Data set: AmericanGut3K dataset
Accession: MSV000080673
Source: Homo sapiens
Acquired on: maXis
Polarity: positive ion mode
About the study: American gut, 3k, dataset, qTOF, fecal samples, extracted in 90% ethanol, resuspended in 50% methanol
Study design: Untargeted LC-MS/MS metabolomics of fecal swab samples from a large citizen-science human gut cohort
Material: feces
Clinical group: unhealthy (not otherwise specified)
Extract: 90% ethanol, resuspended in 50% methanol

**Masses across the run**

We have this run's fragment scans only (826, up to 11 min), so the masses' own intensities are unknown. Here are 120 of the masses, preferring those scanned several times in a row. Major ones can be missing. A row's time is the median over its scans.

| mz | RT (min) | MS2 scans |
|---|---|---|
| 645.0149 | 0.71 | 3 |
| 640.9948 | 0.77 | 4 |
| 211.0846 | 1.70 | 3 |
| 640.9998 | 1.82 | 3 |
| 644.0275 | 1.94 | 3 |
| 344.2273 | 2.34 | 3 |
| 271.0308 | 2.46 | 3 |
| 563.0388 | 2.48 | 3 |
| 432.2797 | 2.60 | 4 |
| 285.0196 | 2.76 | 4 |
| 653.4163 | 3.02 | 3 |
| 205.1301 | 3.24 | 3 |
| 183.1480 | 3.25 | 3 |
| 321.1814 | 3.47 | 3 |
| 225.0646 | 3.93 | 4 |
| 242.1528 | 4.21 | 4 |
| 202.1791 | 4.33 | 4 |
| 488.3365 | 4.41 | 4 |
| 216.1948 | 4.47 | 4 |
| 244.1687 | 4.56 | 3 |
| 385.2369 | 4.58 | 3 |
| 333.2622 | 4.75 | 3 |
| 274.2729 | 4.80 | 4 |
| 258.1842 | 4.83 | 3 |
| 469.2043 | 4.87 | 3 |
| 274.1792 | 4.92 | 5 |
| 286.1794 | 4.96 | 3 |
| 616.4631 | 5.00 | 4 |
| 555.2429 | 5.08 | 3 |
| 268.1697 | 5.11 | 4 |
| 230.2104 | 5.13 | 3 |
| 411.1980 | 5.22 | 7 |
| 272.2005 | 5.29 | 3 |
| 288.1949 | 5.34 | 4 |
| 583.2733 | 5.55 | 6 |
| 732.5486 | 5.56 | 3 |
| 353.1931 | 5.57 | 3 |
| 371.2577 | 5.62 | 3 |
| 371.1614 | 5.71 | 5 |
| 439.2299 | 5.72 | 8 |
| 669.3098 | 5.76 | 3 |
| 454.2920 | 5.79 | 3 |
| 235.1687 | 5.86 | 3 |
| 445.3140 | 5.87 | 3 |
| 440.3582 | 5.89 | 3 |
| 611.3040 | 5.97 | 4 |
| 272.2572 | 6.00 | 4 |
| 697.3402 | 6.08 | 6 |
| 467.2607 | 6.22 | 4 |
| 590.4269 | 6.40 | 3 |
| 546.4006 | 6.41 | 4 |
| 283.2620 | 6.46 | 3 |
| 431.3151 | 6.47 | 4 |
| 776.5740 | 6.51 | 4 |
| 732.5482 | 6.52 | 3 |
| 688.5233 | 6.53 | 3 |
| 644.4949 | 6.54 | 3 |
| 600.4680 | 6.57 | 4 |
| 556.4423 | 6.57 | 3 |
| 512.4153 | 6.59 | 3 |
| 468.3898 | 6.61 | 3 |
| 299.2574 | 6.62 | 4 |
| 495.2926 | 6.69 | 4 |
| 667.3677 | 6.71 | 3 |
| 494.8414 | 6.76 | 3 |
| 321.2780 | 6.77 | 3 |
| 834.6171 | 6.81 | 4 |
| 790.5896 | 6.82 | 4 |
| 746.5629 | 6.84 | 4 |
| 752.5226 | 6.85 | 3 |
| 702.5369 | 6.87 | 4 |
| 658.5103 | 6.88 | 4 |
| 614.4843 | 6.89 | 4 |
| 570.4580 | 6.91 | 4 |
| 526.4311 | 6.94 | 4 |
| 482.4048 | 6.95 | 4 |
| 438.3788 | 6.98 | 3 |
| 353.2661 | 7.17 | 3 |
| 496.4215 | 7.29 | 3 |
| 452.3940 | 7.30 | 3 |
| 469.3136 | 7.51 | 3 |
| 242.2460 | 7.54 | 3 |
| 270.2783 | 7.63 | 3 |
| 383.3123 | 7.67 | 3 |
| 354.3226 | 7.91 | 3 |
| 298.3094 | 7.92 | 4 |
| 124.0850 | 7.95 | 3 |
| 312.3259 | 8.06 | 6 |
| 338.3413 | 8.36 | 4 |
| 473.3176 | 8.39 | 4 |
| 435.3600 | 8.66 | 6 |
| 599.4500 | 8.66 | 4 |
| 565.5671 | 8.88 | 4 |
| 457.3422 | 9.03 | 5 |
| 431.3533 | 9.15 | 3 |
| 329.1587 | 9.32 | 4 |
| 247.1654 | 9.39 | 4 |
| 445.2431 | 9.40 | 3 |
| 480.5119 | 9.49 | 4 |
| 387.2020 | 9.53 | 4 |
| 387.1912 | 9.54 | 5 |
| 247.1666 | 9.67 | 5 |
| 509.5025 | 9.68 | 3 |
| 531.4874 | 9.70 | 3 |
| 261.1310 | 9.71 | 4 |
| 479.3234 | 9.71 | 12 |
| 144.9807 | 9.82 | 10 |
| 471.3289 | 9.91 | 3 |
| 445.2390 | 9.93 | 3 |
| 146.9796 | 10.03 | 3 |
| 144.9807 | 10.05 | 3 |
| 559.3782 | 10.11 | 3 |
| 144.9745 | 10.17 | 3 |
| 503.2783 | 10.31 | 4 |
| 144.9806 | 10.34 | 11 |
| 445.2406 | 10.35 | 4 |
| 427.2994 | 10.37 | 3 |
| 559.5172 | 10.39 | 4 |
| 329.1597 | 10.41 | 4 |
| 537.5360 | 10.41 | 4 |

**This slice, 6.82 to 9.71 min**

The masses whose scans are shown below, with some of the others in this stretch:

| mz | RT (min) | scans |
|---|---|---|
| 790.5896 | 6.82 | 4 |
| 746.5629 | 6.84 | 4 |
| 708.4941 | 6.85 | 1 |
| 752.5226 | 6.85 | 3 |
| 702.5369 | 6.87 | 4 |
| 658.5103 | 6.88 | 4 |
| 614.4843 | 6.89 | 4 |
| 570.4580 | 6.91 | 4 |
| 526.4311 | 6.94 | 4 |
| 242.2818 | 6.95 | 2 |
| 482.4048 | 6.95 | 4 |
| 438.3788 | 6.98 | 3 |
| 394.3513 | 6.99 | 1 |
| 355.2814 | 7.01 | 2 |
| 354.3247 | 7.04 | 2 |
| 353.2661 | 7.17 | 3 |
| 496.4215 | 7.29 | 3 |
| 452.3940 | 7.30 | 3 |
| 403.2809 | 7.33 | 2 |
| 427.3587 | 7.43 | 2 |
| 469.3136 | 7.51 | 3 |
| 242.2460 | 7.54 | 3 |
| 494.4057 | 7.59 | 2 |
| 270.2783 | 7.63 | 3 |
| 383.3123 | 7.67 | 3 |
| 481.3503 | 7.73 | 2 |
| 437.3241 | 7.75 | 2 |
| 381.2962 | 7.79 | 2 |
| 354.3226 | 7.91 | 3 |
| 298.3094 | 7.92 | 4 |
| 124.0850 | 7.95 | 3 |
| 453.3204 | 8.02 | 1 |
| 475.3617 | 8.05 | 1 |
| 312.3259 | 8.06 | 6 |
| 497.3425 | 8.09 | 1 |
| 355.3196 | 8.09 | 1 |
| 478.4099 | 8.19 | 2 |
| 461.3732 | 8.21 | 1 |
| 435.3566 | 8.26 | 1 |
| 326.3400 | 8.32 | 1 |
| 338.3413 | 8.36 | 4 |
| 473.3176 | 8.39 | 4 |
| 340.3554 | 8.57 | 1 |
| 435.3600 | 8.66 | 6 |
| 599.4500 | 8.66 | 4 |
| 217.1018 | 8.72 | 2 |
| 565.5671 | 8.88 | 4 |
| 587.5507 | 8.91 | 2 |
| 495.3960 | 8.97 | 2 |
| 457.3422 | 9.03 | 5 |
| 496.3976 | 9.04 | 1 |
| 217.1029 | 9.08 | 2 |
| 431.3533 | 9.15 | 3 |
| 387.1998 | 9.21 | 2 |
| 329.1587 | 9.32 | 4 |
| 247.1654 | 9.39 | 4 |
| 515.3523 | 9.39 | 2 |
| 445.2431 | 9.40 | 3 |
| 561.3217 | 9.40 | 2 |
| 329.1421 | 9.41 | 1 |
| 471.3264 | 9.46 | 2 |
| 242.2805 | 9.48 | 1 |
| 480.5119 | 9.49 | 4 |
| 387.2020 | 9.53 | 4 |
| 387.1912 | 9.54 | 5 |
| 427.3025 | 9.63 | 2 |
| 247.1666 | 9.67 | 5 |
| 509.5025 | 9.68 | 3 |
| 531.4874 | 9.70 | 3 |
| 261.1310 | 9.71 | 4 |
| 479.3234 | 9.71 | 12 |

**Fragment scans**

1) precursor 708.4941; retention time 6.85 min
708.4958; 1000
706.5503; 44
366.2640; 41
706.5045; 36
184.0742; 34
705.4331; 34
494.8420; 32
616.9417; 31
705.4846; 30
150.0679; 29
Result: Lipid: PC O-32:6 (C40H70NO7P, [M+H]+). Sum composition; the individual chains are not resolved.
Peaks: 366.2640 = C21H36NO4+; 708.4958 = C40H71NO7P+ precursor

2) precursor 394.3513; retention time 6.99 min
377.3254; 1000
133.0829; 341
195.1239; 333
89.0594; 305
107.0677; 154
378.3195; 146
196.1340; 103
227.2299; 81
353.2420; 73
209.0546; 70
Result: Ion C21H48NO5+, likely [M+NH4]+ of C21H44O5; structure open. Confidence 0.90. Likely class: Organooxygen compounds.
Peaks: 377.3254 = C21H45O5+ (NH3 lost); 378.3195 = C20H44NO5+ (CH4 lost)
Structure candidates for C21H44O5 [M+NH4]+, most likely first: 2-[2-[2-(2-tridecoxyethoxy)ethoxy]ethoxy]ethanol, CCCCCCCCCCCCCOCCOCCOCCOCCO: 0.25; 2-[2-[2-[2-(11-methyldodecoxy)ethoxy]ethoxy]ethoxy]ethanol, CC(C)CCCCCCCCCCOCCOCCOCCOCCO: 0.03; other: 0.72

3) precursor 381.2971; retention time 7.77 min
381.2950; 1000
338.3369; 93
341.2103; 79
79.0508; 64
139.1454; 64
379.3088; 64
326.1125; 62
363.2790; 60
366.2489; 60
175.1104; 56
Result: Best ion formula, uncertain: C21H42NaO4+. A better scan would help confirm this.

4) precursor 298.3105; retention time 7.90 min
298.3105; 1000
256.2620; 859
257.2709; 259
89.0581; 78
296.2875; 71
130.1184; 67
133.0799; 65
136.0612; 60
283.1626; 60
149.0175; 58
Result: Ion C19H40NO+, likely [M+H]+ of C19H39NO; structure open. Confidence 0.95.
Peaks: 256.2620 = C16H34NO+ (C3H6 lost); 298.3105 = C19H40NO+ precursor
Structure candidates for C19H39NO [M+H]+, most likely first: Hexadecanoic acid propylamide, CCCCCCCCCCCCCCCC(=O)NCCC: 0.26; other: 0.74

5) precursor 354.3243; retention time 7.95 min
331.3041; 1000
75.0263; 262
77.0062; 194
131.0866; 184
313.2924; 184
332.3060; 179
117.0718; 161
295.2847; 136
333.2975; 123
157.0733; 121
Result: No confident match or formula.

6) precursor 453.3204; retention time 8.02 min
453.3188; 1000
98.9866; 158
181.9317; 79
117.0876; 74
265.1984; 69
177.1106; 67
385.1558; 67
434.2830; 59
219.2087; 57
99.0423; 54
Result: Best ion formula, uncertain: C26H45O6+. A better scan would help confirm this.

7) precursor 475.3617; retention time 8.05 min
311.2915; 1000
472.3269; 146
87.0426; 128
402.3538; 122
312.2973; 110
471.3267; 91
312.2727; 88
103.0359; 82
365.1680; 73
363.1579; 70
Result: Best ion formula, uncertain: C26H51O7+. A better scan would help confirm this.

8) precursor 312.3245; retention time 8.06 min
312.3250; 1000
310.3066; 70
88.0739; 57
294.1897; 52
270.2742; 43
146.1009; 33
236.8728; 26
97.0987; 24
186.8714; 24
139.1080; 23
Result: Ion formula C20H42NO+; adduct and structure open. A better scan would help confirm this.

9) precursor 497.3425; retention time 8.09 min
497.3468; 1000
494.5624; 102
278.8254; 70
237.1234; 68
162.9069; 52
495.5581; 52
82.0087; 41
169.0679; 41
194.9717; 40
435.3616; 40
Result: Best ion formula, uncertain: C26H50NaO7+. Another ion of the same compound would help confirm this.

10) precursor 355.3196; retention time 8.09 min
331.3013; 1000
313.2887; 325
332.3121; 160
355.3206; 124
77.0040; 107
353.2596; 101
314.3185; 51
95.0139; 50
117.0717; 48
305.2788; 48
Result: Best ion formula, uncertain: C22H43O3+. A better scan would help confirm this. Some main peaks are unassigned, so the spectrum may be mixed.

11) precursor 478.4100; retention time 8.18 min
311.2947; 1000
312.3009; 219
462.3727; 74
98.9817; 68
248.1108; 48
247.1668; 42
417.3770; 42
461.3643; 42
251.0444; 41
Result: Ion formula C26H56NO6+; adduct and structure open. Some main peaks are unassigned, so the spectrum may be mixed.

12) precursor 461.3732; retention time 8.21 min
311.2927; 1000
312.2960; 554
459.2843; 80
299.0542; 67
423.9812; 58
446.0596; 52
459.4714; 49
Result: Best ion formula, uncertain: C28H49N2O3+. Confidence 0.88.
Peaks: 311.2927 = C20H39O2+

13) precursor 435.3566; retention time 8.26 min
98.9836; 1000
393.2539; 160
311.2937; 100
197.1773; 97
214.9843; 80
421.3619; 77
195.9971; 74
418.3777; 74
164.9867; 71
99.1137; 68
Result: Best ion formula, uncertain: C24H48N2NaO3+. Confidence 0.53.
Peaks: 311.2937 = C20H39O2+
Structure candidates for C24H48N2O3 [M+Na]+, most likely first: 2-amino-6-(octadecanoylamino)hexanoic acid, CCCCCCCCCCCCCCCCCC(=O)NCCCCC(N)C(=O)O: 0.46; other: 0.54

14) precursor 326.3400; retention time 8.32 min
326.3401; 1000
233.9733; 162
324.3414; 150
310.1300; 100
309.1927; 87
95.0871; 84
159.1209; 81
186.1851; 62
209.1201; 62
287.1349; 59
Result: Best ion formula, uncertain: C21H44NO+. A better scan would help confirm this.

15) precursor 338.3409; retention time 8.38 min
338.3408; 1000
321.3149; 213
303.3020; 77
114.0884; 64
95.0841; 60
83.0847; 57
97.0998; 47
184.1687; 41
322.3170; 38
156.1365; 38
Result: Best ion formula, uncertain: C22H44NO+. A better scan would help confirm this.

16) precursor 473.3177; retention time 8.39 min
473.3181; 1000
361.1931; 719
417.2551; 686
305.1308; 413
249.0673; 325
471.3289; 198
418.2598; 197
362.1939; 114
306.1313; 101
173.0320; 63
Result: Ion C29H46O3P+, likely [M+H]+ of C29H45O3P; structure open. Confidence 0.91. Likely class: Benzene and substituted derivatives.
Peaks: 249.0673 = C13H14O3P+; 305.1308 = C17H22O3P+; 361.1931 = C21H30O3P+; 417.2551 = C25H38O3P+ (C4H8 lost); 473.3181 = C29H46O3P+ precursor
Structure candidates for C29H45O3P [M+H]+, most likely first: CC(C)(C)c1ccc(OP(C)(=O)Oc2ccc(C(C)(C)C)cc2C(C)(C)C)c(C(C)(C)C)c1: 0.25; bis(2,4-ditert-butylphenyl) methyl phosphite, COP(Oc1ccc(C(C)(C)C)cc1C(C)(C)C)Oc1ccc(C(C)(C)C)cc1C(C)(C)C: 0.14; Cc1cc(C(C)(C)C)c(OP(O)Oc2ccc(C(C)(C)C)cc2C(C)(C)C)c(C(C)(C)C)c1: 0.11; other: 0.50

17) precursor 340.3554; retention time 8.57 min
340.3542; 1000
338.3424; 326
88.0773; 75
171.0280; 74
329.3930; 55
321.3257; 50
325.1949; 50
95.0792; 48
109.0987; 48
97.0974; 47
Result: Ion formula C22H46NO+; adduct and structure open. A better scan would help confirm this.

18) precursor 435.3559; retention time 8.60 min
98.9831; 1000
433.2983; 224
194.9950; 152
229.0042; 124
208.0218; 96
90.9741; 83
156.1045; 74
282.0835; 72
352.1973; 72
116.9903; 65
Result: Tentatively Tris(2-ethylhexyl)phosphate, CCCCC(CC)COP(=O)(OCC(CC)CCCC)OCC(CC)CCCC (C24H51O4P, [M+H]+). Confidence 0.63.
Peaks: 98.9831 = H4O4P+
Structure candidates for C24H51O4P [M+H]+, most likely first: Tris(2-ethylhexyl)phosphate, CCCCC(CC)COP(=O)(OCC(CC)CCCC)OCC(CC)CCCC: 0.63; dodecyl dihexyl phosphate, CCCCCCCCCCCCOP(=O)(OCCCCCC)OCCCCCC: 0.08; trioctyl phosphate, CCCCCCCCOP(=O)(OCCCCCCCC)OCCCCCCCC: 0.06; didodecyl hydrogen phosphate, CCCCCCCCCCCCOP(=O)(O)OCCCCCCCCCCCC: 0.03; other: 0.20

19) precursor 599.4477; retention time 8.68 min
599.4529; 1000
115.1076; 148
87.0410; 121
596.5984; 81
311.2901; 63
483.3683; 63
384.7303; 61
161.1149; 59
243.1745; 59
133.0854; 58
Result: Best ion formula, uncertain: C34H63O8+. A better scan would help confirm this.

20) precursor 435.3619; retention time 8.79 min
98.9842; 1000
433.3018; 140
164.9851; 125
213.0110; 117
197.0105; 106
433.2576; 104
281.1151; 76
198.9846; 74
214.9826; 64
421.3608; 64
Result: Best ion formula, uncertain: C24H52O4P+. A better scan would help confirm this. Confidence 0.83.
Peaks: 98.9842 = H4O4P+
Structure candidates for C24H51O4P [M+H]+, most likely first: Tris(2-ethylhexyl)phosphate, CCCCC(CC)COP(=O)(OCC(CC)CCCC)OCC(CC)CCCC: 0.17; other: 0.83

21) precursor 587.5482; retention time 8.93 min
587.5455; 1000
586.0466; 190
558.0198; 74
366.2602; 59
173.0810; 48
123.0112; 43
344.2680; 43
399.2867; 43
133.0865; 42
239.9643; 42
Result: Best ion formula, uncertain: C36H72N2NaO2+. Another ion of the same compound would help confirm this.

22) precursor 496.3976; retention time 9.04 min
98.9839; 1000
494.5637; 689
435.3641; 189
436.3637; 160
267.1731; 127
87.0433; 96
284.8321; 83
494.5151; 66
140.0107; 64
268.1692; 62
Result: Best ion formula, uncertain: C27H55NNaO5+. Another ion of the same compound would help confirm this.

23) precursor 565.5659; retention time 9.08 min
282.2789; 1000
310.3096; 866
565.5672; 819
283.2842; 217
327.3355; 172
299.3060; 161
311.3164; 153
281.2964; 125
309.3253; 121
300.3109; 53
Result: Likely N-[2-(hexadecanoylamino)ethyl]octadecanamide, CCCCCCCCCCCCCCCCCC(=O)NCCNC(=O)CCCCCCCCCCCCCCC or a close isomer (C36H72N2O2, [M+H]+). Confidence 0.73. Likely class: Fatty Acyls.
Peaks: 282.2789 = C18H36NO+; 299.3060 = C18H39N2O+; 309.3253 = C20H41N2+; 310.3096 = C20H40NO+; 327.3355 = C20H43N2O+; 565.5672 = C36H73N2O2+ precursor

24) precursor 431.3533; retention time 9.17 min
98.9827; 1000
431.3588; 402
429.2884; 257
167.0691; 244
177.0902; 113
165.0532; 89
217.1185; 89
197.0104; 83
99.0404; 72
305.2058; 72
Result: Ion formula C28H47O3+; adduct and structure open. A better scan would help confirm this. Some main peaks are unassigned, so the spectrum may be mixed.

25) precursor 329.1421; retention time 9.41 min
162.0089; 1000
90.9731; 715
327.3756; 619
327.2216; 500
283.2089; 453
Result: Best ion formula, uncertain: C19H22ClN2O+.

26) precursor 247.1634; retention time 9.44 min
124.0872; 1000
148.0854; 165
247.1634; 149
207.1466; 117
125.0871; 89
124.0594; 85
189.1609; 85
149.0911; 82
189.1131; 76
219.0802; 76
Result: Best ion formula, uncertain: C11H23N2O4+. A better scan would help confirm this. Confidence 0.69.
Peaks: 124.0594 = C3H10NO4+; 247.1634 = C11H23N2O4+ precursor

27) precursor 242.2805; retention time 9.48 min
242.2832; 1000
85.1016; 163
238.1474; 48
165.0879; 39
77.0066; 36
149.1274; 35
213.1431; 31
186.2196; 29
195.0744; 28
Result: Unassigned.

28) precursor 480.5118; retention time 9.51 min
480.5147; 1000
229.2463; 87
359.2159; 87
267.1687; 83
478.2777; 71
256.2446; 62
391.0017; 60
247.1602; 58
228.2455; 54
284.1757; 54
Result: Best ion formula, uncertain: C32H66NO+. A better scan would help confirm this.

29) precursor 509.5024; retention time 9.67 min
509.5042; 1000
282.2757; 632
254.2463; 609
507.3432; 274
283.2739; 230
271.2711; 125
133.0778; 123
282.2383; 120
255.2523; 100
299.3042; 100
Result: Best ion formula, uncertain: C32H65N2O2+. A better scan would help confirm this.

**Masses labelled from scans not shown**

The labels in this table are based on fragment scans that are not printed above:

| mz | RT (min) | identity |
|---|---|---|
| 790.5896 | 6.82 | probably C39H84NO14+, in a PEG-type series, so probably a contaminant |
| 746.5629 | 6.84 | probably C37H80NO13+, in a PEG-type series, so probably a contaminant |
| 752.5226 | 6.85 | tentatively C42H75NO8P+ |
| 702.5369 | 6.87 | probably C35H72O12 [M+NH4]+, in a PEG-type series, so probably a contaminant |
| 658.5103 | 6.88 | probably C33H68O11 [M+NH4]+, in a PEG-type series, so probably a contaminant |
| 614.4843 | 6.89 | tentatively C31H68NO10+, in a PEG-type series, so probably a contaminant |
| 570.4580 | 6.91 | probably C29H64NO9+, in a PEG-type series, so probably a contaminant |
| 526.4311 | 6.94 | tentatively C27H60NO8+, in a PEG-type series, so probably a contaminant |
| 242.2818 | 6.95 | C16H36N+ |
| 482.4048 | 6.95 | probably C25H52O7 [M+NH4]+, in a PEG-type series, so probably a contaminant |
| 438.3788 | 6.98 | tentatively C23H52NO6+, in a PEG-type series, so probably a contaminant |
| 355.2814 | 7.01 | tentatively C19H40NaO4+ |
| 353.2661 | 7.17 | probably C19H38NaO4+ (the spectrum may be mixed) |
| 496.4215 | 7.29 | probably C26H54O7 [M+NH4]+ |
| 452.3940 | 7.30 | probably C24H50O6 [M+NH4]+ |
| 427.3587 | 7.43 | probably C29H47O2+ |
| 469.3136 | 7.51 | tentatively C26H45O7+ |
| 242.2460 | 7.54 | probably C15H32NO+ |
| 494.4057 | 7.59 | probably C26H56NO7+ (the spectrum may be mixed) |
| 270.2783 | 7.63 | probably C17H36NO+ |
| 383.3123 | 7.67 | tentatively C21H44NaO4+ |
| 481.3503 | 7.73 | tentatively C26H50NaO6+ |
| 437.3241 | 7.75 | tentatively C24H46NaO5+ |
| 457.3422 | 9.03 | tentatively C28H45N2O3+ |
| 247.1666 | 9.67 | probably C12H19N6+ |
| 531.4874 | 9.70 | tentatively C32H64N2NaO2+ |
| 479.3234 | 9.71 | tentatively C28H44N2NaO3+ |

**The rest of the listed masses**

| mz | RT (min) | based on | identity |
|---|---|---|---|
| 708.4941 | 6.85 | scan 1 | PC O-32:6, C40H70NO7P [M+H]+ |
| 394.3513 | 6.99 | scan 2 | probably C21H44O5 [M+NH4]+, in a PEG-type series, so probably a contaminant |
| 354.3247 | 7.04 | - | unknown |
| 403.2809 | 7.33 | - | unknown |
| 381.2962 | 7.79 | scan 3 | tentatively C21H42NaO4+ |
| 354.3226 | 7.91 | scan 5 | unknown |
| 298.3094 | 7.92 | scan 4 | probably C19H39NO [M+H]+ |
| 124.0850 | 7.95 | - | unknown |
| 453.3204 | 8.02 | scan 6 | tentatively C26H45O6+ |
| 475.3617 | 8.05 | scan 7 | tentatively C26H51O7+ |
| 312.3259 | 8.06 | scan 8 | probably C20H42NO+ |
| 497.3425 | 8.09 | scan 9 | tentatively C26H50NaO7+ |
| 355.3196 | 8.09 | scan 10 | tentatively C22H43O3+ (the spectrum may be mixed) |
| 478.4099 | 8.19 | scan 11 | probably C26H56NO6+ (the spectrum may be mixed) |
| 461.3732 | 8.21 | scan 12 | tentatively C28H49N2O3+ |
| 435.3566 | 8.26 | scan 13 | tentatively C24H48N2NaO3+ |
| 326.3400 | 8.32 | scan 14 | tentatively C21H44NO+ |
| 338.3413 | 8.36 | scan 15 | tentatively C22H44NO+ |
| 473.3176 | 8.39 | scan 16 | probably C29H45O3P [M+H]+ |
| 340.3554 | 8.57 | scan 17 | probably C22H46NO+ |
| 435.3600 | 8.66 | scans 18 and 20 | tentatively Tris(2-ethylhexyl)phosphate, C24H51O4P [M+H]+, usually a lab contaminant |
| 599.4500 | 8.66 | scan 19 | tentatively C34H63O8+ |
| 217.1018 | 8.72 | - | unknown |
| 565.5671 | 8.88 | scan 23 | likely N-[2-(hexadecanoylamino)ethyl]octadecanamide or an isomer, C36H72N2O2 [M+H]+, usually a lab contaminant |
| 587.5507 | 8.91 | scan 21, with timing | probably [M+Na]+ of the molecule that gives 565.5671 (likely N-[2-(hexadecanoylamino)ethyl]octadecanamide or an isomer), usually a lab contaminant |
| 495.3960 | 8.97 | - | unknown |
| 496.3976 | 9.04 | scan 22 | tentatively C27H55NNaO5+ |
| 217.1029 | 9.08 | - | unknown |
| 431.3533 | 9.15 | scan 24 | probably C28H47O3+ (the spectrum may be mixed) |
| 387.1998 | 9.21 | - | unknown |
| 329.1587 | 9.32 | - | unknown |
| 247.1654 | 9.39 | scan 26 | tentatively C11H23N2O4+ |
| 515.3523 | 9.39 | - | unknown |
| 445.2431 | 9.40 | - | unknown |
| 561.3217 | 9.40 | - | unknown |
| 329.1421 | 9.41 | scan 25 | tentatively C19H22ClN2O+ |
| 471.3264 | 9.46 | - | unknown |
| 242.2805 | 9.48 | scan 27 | unknown |
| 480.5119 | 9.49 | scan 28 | tentatively C32H66NO+ |
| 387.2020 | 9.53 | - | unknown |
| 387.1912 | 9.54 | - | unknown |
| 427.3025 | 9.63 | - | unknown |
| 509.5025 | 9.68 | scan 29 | tentatively C32H65N2O2+ |
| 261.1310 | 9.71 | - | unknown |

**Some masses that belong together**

- At 8.88 min, 2 masses probably come from one molecule, likely N-[2-(hexadecanoylamino)ethyl]octadecanamide or an isomer (C36H72N2O2), usually a lab contaminant: 565.5671 [M+H]+ and 587.5507 [M+Na]+.